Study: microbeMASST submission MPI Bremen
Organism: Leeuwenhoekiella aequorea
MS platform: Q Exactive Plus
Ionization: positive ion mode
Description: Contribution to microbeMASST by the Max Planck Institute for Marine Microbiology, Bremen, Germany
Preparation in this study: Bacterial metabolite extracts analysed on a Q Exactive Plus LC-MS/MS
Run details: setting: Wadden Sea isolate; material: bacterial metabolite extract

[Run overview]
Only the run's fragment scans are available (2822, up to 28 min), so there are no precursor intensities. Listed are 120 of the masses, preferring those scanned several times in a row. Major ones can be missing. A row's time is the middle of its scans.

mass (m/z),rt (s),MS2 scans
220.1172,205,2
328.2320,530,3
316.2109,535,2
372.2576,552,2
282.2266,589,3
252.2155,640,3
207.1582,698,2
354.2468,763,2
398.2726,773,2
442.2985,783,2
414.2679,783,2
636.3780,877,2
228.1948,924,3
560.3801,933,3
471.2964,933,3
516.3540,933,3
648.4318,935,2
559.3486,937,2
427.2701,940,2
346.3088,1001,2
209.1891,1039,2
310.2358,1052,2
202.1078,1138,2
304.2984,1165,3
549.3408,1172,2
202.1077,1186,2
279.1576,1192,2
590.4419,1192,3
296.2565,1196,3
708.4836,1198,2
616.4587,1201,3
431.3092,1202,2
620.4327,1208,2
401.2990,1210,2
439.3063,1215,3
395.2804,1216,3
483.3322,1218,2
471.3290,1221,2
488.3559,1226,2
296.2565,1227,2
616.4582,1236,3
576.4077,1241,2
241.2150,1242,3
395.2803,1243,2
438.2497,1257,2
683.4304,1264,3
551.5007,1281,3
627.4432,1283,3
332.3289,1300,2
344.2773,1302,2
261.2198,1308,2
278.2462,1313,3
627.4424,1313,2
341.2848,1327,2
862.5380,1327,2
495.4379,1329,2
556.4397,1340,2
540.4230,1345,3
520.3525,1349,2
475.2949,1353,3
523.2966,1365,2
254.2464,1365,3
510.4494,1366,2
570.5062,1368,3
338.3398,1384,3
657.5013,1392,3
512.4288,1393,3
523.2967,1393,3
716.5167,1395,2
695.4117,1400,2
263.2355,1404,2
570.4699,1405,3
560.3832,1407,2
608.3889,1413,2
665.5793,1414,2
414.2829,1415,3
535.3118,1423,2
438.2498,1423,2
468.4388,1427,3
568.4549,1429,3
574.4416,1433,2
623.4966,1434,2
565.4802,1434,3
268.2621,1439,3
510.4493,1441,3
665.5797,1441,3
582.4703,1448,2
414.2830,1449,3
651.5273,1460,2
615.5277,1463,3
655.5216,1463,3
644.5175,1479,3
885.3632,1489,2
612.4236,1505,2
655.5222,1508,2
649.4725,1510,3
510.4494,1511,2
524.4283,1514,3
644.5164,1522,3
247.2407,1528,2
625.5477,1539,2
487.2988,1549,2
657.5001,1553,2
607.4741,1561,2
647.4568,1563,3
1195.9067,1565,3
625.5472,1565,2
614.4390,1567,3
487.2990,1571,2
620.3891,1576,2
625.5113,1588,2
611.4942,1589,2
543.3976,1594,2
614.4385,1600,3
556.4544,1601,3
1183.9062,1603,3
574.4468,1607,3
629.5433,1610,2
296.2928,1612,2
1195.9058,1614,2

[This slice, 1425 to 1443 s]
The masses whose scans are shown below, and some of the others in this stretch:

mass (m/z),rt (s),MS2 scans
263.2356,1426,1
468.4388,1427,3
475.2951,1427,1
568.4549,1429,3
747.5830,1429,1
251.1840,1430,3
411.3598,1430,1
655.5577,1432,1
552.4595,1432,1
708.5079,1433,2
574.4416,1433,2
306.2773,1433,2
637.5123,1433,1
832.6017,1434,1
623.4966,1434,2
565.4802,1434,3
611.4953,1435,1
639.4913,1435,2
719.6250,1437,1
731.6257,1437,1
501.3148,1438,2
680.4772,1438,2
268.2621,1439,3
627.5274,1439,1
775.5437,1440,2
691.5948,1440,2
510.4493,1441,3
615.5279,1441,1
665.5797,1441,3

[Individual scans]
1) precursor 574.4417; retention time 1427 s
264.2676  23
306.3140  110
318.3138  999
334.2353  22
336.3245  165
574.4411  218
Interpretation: C33H61NNaO5+; most likely C33H61NO5 as [M+Na]+. No structure assigned. Another ion of the same compound would help confirm this.
Peaks:
- 574.4411 = C33H61NNaO5+ (precursor)
- 306.3140 = C21H40N+

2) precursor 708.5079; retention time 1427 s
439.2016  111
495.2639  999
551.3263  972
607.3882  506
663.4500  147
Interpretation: Candidate ion formulas, none certain: C44H71NO4P+, score 0.10.

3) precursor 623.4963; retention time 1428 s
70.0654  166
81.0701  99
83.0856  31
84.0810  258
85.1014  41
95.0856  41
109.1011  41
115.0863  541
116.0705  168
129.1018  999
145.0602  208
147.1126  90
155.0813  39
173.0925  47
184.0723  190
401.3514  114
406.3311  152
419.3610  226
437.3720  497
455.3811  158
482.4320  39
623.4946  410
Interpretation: Tentative composition C36H67N2O6+.
Peaks:
- 623.4946 = C36H67N2O6+ (precursor)
- 437.3720 = C26H49N2O3+ loss of C10H18O3
- 419.3610 = C26H47N2O2+
- 406.3311 = C25H44NO3+
- 401.3514 = C26H45N2O+
- 173.0925 = C7H13N2O3+
- 147.1126 = C6H15N2O2+
- 145.0602 = C5H9N2O3+
- 129.1018 = C6H13N2O+
- 116.0705 = C5H10NO2+
- 115.0863 = C5H11N2O+
- 109.1011 = C8H13+
- 95.0856 = C7H11+
- 85.1014 = C6H13+
- 84.0810 = C5H10N+
- 81.0701 = C6H9+
- 70.0654 = C4H8N+

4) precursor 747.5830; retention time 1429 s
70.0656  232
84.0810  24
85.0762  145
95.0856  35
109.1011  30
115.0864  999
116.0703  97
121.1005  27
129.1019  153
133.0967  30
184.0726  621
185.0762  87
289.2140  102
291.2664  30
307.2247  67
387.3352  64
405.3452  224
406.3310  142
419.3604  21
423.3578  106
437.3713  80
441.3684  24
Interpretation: Small ions: 129.1019 C6H13N2O+, 116.0703 C5H10NO2+, 115.0864 C5H11N2O+, 85.0762 C4H9N2+, 70.0656 C4H8N+. Possible markers: 70.0656 (proline immonium).

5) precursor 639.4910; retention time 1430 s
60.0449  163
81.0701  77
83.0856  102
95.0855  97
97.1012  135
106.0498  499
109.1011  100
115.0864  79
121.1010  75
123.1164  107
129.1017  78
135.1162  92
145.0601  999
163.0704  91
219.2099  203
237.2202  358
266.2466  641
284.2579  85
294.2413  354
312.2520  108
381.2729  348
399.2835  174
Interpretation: C36H67N2O7+; most likely C36H66N2O7 as [M+H]+. No structure assigned.
Peaks:
- 399.2835 = C21H39N2O5+
- 381.2729 = C21H37N2O4+
- 312.2520 = C18H34NO3+
- 294.2413 = C18H32NO2+
- 284.2579 = C17H34NO2+
- 266.2466 = C17H32NO+
- 237.2202 = C16H29O+
- 219.2099 = C16H27+
- 163.0704 = C5H11N2O4+
- 145.0601 = C5H9N2O3+
- 135.1162 = C10H15+
- 129.1017 = C6H13N2O+
- 123.1164 = C9H15+
- 121.1010 = C9H13+
- 115.0864 = C5H11N2O+
- 109.1011 = C8H13+
- 106.0498 = C3H8NO3+
- 97.1012 = C7H13+
- 95.0855 = C7H11+
- 83.0856 = C6H11+
- 81.0701 = C6H9+
- 60.0449 = C2H6NO+

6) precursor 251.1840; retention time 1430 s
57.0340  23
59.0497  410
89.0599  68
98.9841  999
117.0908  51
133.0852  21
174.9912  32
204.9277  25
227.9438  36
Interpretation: Ion formula C12H27O5+; adduct and structure open. Some main peaks are unassigned, so the spectrum may be mixed.

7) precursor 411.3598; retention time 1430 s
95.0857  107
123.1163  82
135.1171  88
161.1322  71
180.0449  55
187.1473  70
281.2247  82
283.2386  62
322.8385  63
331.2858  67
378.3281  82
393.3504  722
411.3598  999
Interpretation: Ion formula C29H47O+; adduct and structure open.
Peaks:
- 411.3598 = C29H47O+ (precursor)
- 393.3504 = C29H45+ loss of H2O
- 378.3281 = C28H42+•
- 187.1473 = C14H19+
- 161.1322 = C12H17+
- 135.1171 = C10H15+
- 123.1163 = C9H15+
- 95.0857 = C7H11+

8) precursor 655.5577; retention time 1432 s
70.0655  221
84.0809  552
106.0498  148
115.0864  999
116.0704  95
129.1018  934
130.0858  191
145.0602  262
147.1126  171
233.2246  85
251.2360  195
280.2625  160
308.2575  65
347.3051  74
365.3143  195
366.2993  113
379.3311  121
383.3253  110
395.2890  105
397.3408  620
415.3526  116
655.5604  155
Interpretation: C38H75N2O6+; most likely C38H74N2O6 as [M+H]+. No structure assigned.
Peaks:
- 655.5604 = C38H75N2O6+ (precursor)
- 415.3526 = C23H47N2O4+
- 397.3408 = C23H45N2O3+
- 383.3253 = C22H43N2O3+
- 379.3311 = C23H43N2O2+
- 366.2993 = C22H40NO3+
- 365.3143 = C22H41N2O2+
- 347.3051 = C22H39N2O+
- 308.2575 = C19H34NO2+
- 280.2625 = C18H34NO+
- 251.2360 = C17H31O+
- 147.1126 = C6H15N2O2+
- 145.0602 = C5H9N2O3+
- 130.0858 = C6H12NO2+
- 129.1018 = C6H13N2O+
- 116.0704 = C5H10NO2+
- 115.0864 = C5H11N2O+
- 106.0498 = C3H8NO3+
- 84.0809 = C5H10N+
- 70.0655 = C4H8N+
Ranked candidates for C38H74N2O6 [M+H]+:
- CC(C)CCCCCCCCCCCC(CC(=O)NC(CCCCN)C(=O)O)OC(=O)CC(O)CCCCCCCCCC(C)C (in silico) (12%)
- CC(C)CCCCCCCCCCCC(O)CC(=O)NC(CCCCN)C(=O)OC(CCCCCCCCCC(C)C)CC(=O)O (in silico) (4%)
- something else (84%)

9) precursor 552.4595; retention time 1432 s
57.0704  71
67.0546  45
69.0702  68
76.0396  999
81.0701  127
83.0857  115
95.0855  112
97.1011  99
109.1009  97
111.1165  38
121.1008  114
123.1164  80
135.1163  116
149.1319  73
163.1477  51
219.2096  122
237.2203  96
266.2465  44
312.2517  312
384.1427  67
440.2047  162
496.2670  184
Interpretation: C33H62NO5+; most likely C33H61NO5 as [M+H]+. No structure assigned.
Peaks:
- 312.2517 = C18H34NO3+
- 266.2465 = C17H32NO+
- 237.2203 = C16H29O+
- 219.2096 = C16H27+
- 163.1477 = C12H19+
- 149.1319 = C11H17+
- 135.1163 = C10H15+
- 123.1164 = C9H15+
- 121.1008 = C9H13+
- 109.1009 = C8H13+
- 97.1011 = C7H13+
- 95.0855 = C7H11+
- 83.0857 = C6H11+
- 81.0701 = C6H9+
- 76.0396 = C2H6NO2+
- 69.0702 = C5H9+
- 67.0546 = C5H7+
- 57.0704 = C4H9+
Ranked candidates for C33H61NO5 [M+H]+:
- CC(C)CCCCCCCC=CCCC(=O)OC(CCCCCCCCCCC(C)C)CC(=O)NCC(=O)O (18%)
- 2-[8-[(Z)-pentadec-9-enoyl]oxyhexadecanoylamino]acetic acid, CCCCCC=CCCCCCCCC(=O)OC(CCCCCCCC)CCCCCCC(=O)NCC(=O)O (6%)
- 2-[8-[(Z)-hexadec-9-enoyl]oxypentadecanoylamino]acetic acid, CCCCCCC=CCCCCCCCC(=O)OC(CCCCCCC)CCCCCCC(=O)NCC(=O)O (3%)
- something else (73%)

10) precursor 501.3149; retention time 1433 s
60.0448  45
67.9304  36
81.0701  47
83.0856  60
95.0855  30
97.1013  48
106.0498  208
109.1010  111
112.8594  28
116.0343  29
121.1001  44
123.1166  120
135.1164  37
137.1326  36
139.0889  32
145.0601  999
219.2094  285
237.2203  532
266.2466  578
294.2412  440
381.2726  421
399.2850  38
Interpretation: C25H45N2O8+; most likely C25H44N2O8 as [M+H]+. No structure assigned.
Peaks:
- 381.2726 = C21H37N2O4+ loss of C4H8O4
- 294.2412 = C18H32NO2+
- 266.2466 = C17H32NO+
- 237.2203 = C16H29O+
- 219.2094 = C16H27+
- 145.0601 = C5H9N2O3+
- 123.1166 = C9H15+
- 121.1001 = C9H13+
- 109.1010 = C8H13+
- 106.0498 = C3H8NO3+
- 97.1013 = C7H13+
- 83.0856 = C6H11+
- 81.0701 = C6H9+
- 60.0448 = C2H6NO+

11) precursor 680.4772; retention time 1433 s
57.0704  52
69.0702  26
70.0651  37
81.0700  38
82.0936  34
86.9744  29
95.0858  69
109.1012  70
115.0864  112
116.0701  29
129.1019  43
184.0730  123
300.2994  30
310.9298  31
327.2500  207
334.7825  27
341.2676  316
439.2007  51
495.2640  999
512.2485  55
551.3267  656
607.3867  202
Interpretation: [M+NH4]+ of C42H63O4P; a weak lead is Tris(2,4-di-tert-butylphenyl)phosphate, CC(C)(C)c1ccc(OP(=O)(Oc2ccc(C(C)(C)C)cc2C(C)(C)C)Oc2ccc(C(C)(C)C)cc2C(C)(C)C)c(C(C)(C)C)c1 or something close to it.
Peaks:
- 551.3267 = C34H48O4P+ loss of C8H19N
- 495.2640 = C30H40O4P+ loss of C12H27N
- 439.2007 = C26H32O4P+
- 184.0730 = C5H15NO4P+
- 109.1012 = C8H13+
- 95.0858 = C7H11+
- 57.0704 = C4H9+
Ranked candidates for C42H63O4P [M+NH4]+:
- Tris(2,4-di-tert-butylphenyl)phosphate, CC(C)(C)c1ccc(OP(=O)(Oc2ccc(C(C)(C)C)cc2C(C)(C)C)Oc2ccc(C(C)(C)C)cc2C(C)(C)C)c(C(C)(C)C)c1 (36%)
- tris(3,5-ditert-butylphenyl) phosphate, CC(C)(C)c1cc(OP(=O)(Oc2cc(C(C)(C)C)cc(C(C)(C)C)c2)Oc2cc(C(C)(C)C)cc(C(C)(C)C)c2)cc(C(C)(C)C)c1 (4%)
- something else (60%)

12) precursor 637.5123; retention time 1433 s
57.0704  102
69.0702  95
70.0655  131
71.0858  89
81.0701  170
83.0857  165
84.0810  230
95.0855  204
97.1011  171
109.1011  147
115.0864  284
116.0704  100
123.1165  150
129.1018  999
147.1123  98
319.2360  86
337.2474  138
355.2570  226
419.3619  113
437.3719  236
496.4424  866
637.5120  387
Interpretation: C37H69N2O6+; most likely C37H68N2O6 as [M+H]+. No structure assigned.
Peaks:
- 637.5120 = C37H69N2O6+ (precursor)
- 437.3719 = C26H49N2O3+
- 419.3619 = C26H47N2O2+
- 337.2474 = C19H33N2O3+
- 147.1123 = C6H15N2O2+
- 129.1018 = C6H13N2O+
- 123.1165 = C9H15+
- 116.0704 = C5H10NO2+
- 115.0864 = C5H11N2O+
- 109.1011 = C8H13+
- 97.1011 = C7H13+
- 95.0855 = C7H11+
- 84.0810 = C5H10N+
- 83.0857 = C6H11+
- 81.0701 = C6H9+
- 71.0858 = C5H11+
- 70.0655 = C4H8N+
- 69.0702 = C5H9+
- 57.0704 = C4H9+

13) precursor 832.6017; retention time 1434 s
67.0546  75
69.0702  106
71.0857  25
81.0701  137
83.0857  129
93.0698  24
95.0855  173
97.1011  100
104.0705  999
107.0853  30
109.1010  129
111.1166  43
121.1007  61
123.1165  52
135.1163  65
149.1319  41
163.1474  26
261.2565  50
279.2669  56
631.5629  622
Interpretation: Small ions: 135.1163 C10H15+, 123.1165 C9H15+, 121.1007 C9H13+, 109.1010 C8H13+, 104.0705 C4H10NO2+, 97.1011 C7H13+, 95.0855 C7H11+, 83.0857 C6H11+, 81.0701 C6H9+, 69.0702 C5H9+, 67.0546 C5H7+.

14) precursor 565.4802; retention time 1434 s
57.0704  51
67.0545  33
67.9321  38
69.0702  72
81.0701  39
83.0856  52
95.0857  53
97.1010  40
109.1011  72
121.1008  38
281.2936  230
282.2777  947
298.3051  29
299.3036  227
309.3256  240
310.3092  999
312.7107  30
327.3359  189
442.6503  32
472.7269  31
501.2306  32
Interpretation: Ion formula C35H65O5+; adduct and structure open. This scan alone may not settle the call. Some main peaks are unassigned, so the spectrum may be mixed.

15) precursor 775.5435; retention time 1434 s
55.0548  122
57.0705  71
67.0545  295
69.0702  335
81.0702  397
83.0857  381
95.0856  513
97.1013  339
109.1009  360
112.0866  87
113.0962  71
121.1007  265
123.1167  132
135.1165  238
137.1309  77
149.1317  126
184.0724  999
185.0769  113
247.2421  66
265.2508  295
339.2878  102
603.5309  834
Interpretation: Small ions: 149.1317 C11H17+, 135.1165 C10H15+, 123.1167 C9H15+, 121.1007 C9H13+, 113.0962 C7H13O+, 112.0866 C5H10N3+, 109.1009 C8H13+, 97.1013 C7H13+, 95.0856 C7H11+, 83.0857 C6H11+, 81.0702 C6H9+, 69.0702 C5H9+, 67.0545 C5H7+.

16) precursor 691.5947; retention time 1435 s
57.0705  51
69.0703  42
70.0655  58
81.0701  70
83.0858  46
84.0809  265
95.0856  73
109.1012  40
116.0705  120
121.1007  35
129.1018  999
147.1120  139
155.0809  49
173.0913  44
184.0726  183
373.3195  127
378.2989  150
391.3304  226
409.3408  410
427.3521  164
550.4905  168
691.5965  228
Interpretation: [M+H]+ of C42H78N2O5; a weak lead is CCCCCC=CCC=CCCCCCCCCCC(=O)OC(CCCCCCCC)CCCCCCCC(=O)NC(CCCN)C(=O)O or something close to it. This scan alone may not settle the call.
Peaks:
- 691.5965 = C42H79N2O5+ (precursor)
- 427.3521 = C24H47N2O4+
- 409.3408 = C24H45N2O3+
- 391.3304 = C24H43N2O2+
- 378.2989 = C23H40NO3+
- 373.3195 = C24H41N2O+
- 173.0913 = C7H13N2O3+
- 155.0809 = C7H11N2O2+
- 147.1120 = C6H15N2O2+
- 129.1018 = C6H13N2O+
- 116.0705 = C5H10NO2+
- 95.0856 = C7H11+
- 84.0809 = C5H10N+
- 83.0858 = C6H11+
- 81.0701 = C6H9+
- 70.0655 = C4H8N+
- 69.0703 = C5H9+
- 57.0705 = C4H9+

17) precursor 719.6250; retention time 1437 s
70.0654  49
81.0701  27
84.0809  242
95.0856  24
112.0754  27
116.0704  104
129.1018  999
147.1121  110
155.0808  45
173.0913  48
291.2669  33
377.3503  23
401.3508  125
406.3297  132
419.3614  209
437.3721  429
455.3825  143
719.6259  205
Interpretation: [M+H]+ of C44H82N2O5; a weak lead is CCCCCCCC=CCCCCCCCC(=O)OC(CCCC=CCCCCCCCC)CCCCCCCC(=O)NC(CCCN)C(=O)O or something close to it.
Peaks:
- 719.6259 = C44H83N2O5+ (precursor)
- 455.3825 = C26H51N2O4+
- 437.3721 = C26H49N2O3+
- 419.3614 = C26H47N2O2+
- 406.3297 = C25H44NO3+
- 401.3508 = C26H45N2O+
- 173.0913 = C7H13N2O3+
- 155.0808 = C7H11N2O2+
- 147.1121 = C6H15N2O2+
- 129.1018 = C6H13N2O+
- 116.0704 = C5H10NO2+
- 84.0809 = C5H10N+
- 70.0654 = C4H8N+

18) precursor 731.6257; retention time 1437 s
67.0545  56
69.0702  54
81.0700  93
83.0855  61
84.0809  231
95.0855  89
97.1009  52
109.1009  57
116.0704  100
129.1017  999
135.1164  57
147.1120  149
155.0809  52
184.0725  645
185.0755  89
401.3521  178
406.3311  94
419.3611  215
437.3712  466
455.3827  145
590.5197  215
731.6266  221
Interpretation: Small ions: 147.1120 C6H15N2O2+, 135.1164 C10H15+, 129.1017 C6H13N2O+, 116.0704 C5H10NO2+, 109.1009 C8H13+, 97.1009 C7H13+, 95.0855 C7H11+, 84.0809 C5H10N+, 83.0855 C6H11+, 81.0700 C6H9+, 69.0702 C5H9+, 67.0545 C5H7+. Possible markers: 84.0809 (lysine or pipecolate immonium).

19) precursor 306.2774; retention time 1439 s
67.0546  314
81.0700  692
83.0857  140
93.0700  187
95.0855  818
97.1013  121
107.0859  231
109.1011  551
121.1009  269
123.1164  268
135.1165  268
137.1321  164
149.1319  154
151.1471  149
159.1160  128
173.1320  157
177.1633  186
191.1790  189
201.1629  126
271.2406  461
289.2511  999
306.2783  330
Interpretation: Ion formula C20H36NO+; adduct and structure open.
Peaks:
- 306.2783 = C20H36NO+ (precursor)
- 289.2511 = C20H33O+ loss of NH3
- 271.2406 = C20H31+ loss of H2O + NH3
- 191.1790 = C14H23+ loss of C6H13NO
- 177.1633 = C13H21+ loss of C7H15NO
- 159.1160 = C12H15+
- 151.1471 = C11H19+ loss of C9H17NO
- 149.1319 = C11H17+ loss of C9H19NO
- 137.1321 = C10H17+ loss of C10H19NO
- 135.1165 = C10H15+ loss of C10H21NO
- 123.1164 = C9H15+ loss of C11H21NO
- 121.1009 = C9H13+ loss of C11H23NO
- 109.1011 = C8H13+ loss of C12H23NO
- 107.0859 = C8H11+ loss of C12H25NO
- 97.1013 = C7H13+
- 95.0855 = C7H11+
- 93.0700 = C7H9+
- 83.0857 = C6H11+
- 81.0700 = C6H9+
- 67.0546 = C5H7+

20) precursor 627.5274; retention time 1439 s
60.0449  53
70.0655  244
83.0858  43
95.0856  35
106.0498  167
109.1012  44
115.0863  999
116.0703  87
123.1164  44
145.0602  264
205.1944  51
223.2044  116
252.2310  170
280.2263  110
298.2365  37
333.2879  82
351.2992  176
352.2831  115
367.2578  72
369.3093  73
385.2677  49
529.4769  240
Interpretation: C36H71N2O6+; most likely C36H70N2O6 as [M+H]+. No structure assigned.
Peaks:
- 385.2677 = C20H37N2O5+
- 369.3093 = C21H41N2O3+
- 352.2831 = C21H38NO3+
- 351.2992 = C21H39N2O2+
- 280.2263 = C17H30NO2+
- 252.2310 = C16H30NO+
- 223.2044 = C15H27O+
- 205.1944 = C15H25+
- 145.0602 = C5H9N2O3+
- 123.1164 = C9H15+
- 116.0703 = C5H10NO2+
- 115.0863 = C5H11N2O+
- 109.1012 = C8H13+
- 106.0498 = C3H8NO3+
- 83.0858 = C6H11+
- 70.0655 = C4H8N+
- 60.0449 = C2H6NO+

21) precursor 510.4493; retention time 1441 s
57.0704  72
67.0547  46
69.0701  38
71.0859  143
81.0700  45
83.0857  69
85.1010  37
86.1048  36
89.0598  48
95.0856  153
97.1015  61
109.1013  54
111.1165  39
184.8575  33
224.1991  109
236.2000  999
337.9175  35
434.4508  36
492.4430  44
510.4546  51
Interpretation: Ion formula C31H60NO4+; adduct and structure open.
Peaks:
- 510.4546 = C31H60NO4+ (precursor)
- 236.2000 = C15H26NO+
- 109.1013 = C8H13+
- 97.1015 = C7H13+
- 95.0856 = C7H11+
- 83.0857 = C6H11+
- 81.0700 = C6H9+
- 71.0859 = C5H11+
- 67.0547 = C5H7+
- 57.0704 = C4H9+

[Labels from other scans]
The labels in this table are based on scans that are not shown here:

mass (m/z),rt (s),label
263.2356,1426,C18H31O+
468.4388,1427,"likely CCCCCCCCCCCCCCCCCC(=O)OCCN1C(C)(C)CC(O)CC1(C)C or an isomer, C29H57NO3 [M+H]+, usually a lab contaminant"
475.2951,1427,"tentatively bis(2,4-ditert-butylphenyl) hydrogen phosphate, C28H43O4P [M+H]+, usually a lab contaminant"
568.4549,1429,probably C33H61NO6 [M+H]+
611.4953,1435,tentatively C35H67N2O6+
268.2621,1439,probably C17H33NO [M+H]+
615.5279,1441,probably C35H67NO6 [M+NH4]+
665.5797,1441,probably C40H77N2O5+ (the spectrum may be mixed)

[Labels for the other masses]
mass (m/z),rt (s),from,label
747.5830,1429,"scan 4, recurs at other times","unlabelled (perhaps background, or a peak's tail)"
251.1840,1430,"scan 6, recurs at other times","probably C12H27O5+ (the spectrum may be mixed) (perhaps background, or a peak's tail)"
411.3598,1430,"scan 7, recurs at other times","C29H47O+ (perhaps background, or a peak's tail)"
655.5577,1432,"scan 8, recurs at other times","probably C38H74N2O6 [M+H]+ (perhaps background, or a peak's tail)"
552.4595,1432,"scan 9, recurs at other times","probably C33H61NO5 [M+H]+ (perhaps background, or a peak's tail)"
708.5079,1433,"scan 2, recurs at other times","unlabelled (perhaps background, or a peak's tail)"
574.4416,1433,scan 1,probably C33H61NO5 [M+Na]+
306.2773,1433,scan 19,C20H36NO+
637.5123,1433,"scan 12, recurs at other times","probably C37H68N2O6 [M+H]+ (perhaps background, or a peak's tail)"
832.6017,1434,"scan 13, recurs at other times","unlabelled (perhaps background, or a peak's tail)"
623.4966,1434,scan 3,tentatively C36H67N2O6+
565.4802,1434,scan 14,probably C35H65O5+ (the spectrum may be mixed)
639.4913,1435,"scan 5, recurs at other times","probably C36H66N2O7 [M+H]+ (perhaps background, or a peak's tail)"
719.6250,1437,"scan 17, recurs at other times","tentatively CCCCCCCC=CCCCCCCCC(=O)OC(CCCC=CCCCCCCCC)CCCCCCCC(=O)NC(CCCN)C(=O)O or an isomer, C44H82N2O5 [M+H]+ (perhaps background, or a peak's tail)"
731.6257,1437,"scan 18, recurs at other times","unlabelled (perhaps background, or a peak's tail)"
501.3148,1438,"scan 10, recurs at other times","probably C25H44N2O8 [M+H]+ (perhaps background, or a peak's tail)"
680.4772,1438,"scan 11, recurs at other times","tentatively Tris(2,4-di-tert-butylphenyl)phosphate or an isomer, C42H63O4P [M+NH4]+, usually a lab contaminant (perhaps background, or a peak's tail)"
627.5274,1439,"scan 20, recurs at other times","probably C36H70N2O6 [M+H]+ (perhaps background, or a peak's tail)"
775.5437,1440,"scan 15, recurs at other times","unlabelled (perhaps background, or a peak's tail)"
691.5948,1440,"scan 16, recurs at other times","tentatively CCCCCC=CCC=CCCCCCCCCCC(=O)OC(CCCCCCCC)CCCCCCCC(=O)NC(CCCN)C(=O)O or an isomer, C42H78N2O5 [M+H]+ (perhaps background, or a peak's tail)"
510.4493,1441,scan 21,C31H60NO4+